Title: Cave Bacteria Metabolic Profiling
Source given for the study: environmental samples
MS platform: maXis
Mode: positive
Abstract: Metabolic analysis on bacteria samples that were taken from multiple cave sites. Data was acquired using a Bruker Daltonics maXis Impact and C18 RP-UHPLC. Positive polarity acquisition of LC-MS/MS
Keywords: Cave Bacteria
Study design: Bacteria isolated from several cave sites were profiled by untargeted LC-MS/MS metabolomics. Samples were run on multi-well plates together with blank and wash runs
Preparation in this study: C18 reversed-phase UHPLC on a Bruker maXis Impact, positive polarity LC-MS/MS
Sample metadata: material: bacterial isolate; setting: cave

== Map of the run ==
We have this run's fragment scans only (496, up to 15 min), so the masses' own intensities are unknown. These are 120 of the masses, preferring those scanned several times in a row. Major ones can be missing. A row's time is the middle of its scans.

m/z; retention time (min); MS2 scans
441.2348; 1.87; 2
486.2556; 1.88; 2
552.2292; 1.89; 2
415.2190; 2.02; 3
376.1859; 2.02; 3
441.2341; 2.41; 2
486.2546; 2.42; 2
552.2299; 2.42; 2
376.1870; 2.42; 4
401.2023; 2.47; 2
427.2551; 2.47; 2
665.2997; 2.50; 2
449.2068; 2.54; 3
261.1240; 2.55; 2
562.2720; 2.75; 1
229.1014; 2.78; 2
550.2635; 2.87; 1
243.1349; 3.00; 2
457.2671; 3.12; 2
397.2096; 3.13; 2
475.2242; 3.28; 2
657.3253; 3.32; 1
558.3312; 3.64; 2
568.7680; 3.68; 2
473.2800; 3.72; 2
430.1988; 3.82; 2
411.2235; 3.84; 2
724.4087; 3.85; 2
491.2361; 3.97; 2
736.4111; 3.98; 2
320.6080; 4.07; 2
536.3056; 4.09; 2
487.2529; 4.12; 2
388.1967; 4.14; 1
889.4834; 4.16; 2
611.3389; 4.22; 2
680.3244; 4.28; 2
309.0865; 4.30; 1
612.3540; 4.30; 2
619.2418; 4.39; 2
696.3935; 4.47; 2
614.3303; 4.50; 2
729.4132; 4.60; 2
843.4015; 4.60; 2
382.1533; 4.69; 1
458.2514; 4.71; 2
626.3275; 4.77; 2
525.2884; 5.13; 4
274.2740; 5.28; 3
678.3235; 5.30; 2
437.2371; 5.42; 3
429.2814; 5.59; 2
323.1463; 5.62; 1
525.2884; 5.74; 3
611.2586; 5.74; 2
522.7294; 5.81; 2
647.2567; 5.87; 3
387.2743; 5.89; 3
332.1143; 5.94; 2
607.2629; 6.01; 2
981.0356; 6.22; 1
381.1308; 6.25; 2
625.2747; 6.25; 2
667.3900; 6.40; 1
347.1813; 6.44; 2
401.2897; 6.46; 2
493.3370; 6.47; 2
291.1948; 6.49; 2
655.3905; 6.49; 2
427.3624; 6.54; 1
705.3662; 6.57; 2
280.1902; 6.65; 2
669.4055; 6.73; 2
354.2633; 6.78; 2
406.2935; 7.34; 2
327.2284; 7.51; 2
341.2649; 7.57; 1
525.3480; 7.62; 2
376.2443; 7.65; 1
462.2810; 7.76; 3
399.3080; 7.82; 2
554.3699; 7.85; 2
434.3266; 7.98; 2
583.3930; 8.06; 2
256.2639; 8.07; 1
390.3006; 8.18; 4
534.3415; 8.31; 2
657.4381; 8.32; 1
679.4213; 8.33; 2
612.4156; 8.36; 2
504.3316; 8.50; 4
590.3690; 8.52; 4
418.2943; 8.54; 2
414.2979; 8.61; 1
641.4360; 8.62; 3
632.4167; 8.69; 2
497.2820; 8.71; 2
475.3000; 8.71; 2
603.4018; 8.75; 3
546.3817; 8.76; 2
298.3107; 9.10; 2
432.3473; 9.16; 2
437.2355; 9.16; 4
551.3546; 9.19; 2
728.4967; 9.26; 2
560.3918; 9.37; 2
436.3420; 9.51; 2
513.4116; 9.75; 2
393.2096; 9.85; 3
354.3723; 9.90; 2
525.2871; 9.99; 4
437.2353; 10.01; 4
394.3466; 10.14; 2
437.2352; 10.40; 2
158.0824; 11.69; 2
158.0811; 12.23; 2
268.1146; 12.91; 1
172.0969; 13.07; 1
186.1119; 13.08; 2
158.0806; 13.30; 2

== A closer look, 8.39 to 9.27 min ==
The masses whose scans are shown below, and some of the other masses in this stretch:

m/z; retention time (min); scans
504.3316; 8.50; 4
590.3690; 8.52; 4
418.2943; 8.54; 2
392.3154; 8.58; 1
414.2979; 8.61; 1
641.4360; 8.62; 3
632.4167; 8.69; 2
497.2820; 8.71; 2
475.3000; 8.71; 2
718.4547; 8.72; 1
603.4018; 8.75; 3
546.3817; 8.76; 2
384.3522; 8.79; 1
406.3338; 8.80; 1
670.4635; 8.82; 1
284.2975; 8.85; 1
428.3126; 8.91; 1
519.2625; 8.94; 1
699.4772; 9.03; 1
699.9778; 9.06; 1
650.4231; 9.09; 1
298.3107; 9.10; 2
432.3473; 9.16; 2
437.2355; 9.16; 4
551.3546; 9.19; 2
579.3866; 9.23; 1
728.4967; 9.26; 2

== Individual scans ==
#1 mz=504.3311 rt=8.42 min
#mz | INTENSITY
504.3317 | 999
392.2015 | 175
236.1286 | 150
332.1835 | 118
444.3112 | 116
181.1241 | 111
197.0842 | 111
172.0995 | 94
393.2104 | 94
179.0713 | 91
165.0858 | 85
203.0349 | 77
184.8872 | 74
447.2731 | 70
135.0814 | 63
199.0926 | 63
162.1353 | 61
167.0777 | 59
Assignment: C27H47NNaO6+; most likely C27H47NO6 as [M+Na]+. No structure assigned. This scan alone may not settle the call. (p = 0.80).
Peak formulas, by exact mass: 504.3317 C27H47NNaO6+ (precursor) | 447.2731 C24H40NaO6+ | 392.2015 C19H31NNaO6+ | 332.1835 C17H27NNaO4+ | 203.0349 C11H7O4+ | 199.0926 C8H16NaO4+ | 181.1241 C11H17O2+ | 179.0713 C10H11O3+ | 135.0814 C9H11O+

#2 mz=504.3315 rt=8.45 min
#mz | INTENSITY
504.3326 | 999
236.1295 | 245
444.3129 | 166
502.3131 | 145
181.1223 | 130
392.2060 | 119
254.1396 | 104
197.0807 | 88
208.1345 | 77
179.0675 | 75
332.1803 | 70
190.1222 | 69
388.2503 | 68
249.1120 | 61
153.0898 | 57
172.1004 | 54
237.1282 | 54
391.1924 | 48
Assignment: C27H47NNaO6+; most likely C27H47NO6 as [M+Na]+. No structure assigned. This scan alone may not settle the call. (p = 0.79).
Peak formulas, by exact mass: 504.3326 C27H47NNaO6+ (precursor) | 392.2060 C19H31NNaO6+ | 388.2503 C21H35NNaO4+ | 332.1803 C17H27NNaO4+ | 254.1396 C13H20NO4+ | 237.1282 C17H17O+ | 236.1295 C13H18NO3+ | 208.1345 C12H18NO2+ | 181.1223 C11H17O2+ | 179.0675 C8H12NaO3+

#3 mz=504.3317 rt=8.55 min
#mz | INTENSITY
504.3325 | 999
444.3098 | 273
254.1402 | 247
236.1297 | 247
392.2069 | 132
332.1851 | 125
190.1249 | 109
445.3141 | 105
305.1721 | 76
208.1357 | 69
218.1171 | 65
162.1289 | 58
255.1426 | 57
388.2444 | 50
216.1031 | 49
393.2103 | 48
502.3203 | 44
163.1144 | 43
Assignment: Ion formula probably C27H47NNaO6+. (p = 0.61).
Peak formulas, by exact mass: 504.3325 C27H47NNaO6+ (precursor) | 444.3098 C25H43NNaO4+ | 392.2069 C19H31NNaO6+ | 388.2444 C21H35NNaO4+ | 332.1851 C17H27NNaO4+ | 254.1402 C13H20NO4+ | 236.1297 C13H18NO3+ | 216.1031 C13H14NO2+ | 208.1357 C12H18NO2+ | 190.1249 C12H16NO+ | 162.1289 C11H16N+

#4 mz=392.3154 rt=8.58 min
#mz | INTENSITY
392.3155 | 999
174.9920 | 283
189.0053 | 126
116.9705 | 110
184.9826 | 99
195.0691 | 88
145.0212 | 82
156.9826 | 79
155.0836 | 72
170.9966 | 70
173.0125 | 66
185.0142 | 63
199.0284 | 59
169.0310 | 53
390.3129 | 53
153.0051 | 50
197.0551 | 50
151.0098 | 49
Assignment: Ion formula probably C22H43NNaO3+. Another ion of the same compound would help confirm this.

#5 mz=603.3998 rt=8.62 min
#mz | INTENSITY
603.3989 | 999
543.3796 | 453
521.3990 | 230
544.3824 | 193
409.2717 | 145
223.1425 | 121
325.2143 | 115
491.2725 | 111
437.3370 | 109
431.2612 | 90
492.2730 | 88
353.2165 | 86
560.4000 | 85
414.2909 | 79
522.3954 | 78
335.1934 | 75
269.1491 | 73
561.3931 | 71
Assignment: Mass differences fit C2H2O to 561.3931, C2H4O2 to 543.3796. No formula scored well. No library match.

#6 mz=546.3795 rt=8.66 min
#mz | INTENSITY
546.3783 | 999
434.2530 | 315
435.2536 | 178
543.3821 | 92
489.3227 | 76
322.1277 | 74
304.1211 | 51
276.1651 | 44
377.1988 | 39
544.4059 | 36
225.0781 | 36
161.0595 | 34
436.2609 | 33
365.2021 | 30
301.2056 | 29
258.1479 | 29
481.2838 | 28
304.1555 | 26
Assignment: Ranked ion formulas (unconfirmed): C32H52NO6+, score 0.20. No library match.

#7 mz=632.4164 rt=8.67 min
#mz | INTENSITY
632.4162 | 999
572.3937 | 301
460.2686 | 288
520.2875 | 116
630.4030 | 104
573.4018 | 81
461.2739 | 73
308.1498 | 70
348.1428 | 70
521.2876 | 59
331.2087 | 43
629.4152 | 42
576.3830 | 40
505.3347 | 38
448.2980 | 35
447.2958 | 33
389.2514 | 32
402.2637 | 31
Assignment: Ion formula probably C34H59NNaO8+. (p = 0.75).
Peak formulas, by exact mass: 632.4162 C34H59NNaO8+ (precursor) | 576.3830 C31H55NNaO7+ | 572.3937 C32H55NNaO6+ | 520.2875 C26H43NNaO8+ | 460.2686 C24H39NNaO6+ | 348.1428 C16H23NNaO6+

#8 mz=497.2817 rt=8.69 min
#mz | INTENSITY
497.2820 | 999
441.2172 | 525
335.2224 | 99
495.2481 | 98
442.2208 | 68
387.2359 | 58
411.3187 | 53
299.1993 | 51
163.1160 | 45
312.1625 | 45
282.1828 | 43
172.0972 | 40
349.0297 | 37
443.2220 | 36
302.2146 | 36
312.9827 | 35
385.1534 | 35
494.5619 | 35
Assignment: C28H43NaO4P+; most likely C28H43O4P as [M+Na]+. No structure assigned. (p = 0.84). Likely class: Organic phosphoric acids and derivatives. Another ion of the same compound would help confirm this.
Peak formulas, by exact mass: 497.2820 C28H43NaO4P+ (precursor) | 441.2172 C24H35NaO4P+ | 385.1534 C20H27NaO4P+

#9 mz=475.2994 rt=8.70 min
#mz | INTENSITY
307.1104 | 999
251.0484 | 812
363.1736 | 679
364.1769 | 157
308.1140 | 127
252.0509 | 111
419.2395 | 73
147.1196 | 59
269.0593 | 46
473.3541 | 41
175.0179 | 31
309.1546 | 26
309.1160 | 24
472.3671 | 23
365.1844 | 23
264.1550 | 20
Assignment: Appears at about the same time as scan 8, and the two masses fit one molecule, C28H43O4P, as [M+Na]+ there and [M+H]+ here. The ion is then C28H44O4P+.
Peak formulas, by exact mass: 419.2395 C24H36O4P+ | 363.1736 C20H28O4P+ | 307.1104 C16H20O4P+

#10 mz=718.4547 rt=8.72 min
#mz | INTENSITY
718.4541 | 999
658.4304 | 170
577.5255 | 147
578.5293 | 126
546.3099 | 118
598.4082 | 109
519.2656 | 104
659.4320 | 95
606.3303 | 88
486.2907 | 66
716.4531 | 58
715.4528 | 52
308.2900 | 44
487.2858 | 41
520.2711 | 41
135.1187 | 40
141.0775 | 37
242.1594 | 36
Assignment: Mass differences fit C2H4O2 to 658.4304. Low-mass fragments fit 135.1187 C10H15+. No formula scored well. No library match.

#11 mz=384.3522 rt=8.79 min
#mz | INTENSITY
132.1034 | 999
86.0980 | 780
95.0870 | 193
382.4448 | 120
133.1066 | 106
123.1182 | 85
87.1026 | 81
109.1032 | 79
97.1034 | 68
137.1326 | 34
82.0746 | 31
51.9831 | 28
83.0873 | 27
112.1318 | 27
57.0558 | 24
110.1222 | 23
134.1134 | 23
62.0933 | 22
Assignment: Low-mass fragments fit 123.1182 C9H15+, 95.0870 C7H11+, 86.0980 C5H12N+. Often a marker: 86.0980 (leucine or isoleucine immonium); isomers are possible. No formula scored well. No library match.

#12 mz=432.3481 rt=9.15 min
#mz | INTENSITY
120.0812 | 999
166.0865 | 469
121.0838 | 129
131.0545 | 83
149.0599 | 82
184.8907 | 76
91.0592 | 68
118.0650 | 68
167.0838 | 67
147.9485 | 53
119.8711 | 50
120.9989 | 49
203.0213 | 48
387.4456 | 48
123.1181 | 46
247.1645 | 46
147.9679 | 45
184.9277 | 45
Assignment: Ion formula C27H46NO3+; adduct and structure open. (p = 0.99).
Peak formulas, by exact mass: 167.0838 C13H11+ | 166.0865 C9H12NO2+ | 149.0599 C9H9O2+ | 123.1181 C9H15+ | 120.0812 C8H10N+ | 118.0650 C8H8N+

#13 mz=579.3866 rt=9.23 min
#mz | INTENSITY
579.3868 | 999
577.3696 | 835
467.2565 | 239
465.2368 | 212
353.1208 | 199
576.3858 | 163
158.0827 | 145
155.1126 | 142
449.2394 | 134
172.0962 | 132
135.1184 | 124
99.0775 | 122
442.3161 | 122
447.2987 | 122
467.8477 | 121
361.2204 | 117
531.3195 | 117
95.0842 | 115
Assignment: Low-mass fragments fit 135.1184 C10H15+. No formula scored well. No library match.

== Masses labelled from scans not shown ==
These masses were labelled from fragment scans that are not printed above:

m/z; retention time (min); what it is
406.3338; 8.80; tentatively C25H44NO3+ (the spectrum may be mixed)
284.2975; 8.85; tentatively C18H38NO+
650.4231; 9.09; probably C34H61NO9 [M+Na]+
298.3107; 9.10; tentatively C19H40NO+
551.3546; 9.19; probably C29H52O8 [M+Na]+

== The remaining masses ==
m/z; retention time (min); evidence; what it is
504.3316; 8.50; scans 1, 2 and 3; probably C27H47NO6 [M+Na]+
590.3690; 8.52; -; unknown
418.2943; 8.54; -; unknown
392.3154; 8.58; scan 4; tentatively C22H43NNaO3+
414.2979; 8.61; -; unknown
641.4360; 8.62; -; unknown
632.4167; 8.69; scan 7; tentatively C34H59NNaO8+
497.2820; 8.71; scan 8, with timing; probably [M+Na]+ of the molecule that gives 475.3000 (C28H43O4P)
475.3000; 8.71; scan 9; probably C28H43O4P [M+H]+
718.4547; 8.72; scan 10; unknown
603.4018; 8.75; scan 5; unknown
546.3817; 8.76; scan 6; unknown
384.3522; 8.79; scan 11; unknown
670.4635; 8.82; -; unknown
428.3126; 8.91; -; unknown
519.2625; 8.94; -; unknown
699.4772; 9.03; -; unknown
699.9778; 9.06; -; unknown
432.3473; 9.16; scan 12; C27H46NO3+
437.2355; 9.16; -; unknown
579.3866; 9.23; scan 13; unknown
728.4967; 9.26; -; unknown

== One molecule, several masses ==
- At 8.71 min, 2 masses probably come from one molecule, C28H43O4P: 475.3000 [M+H]+ and 497.2820 [M+Na]+.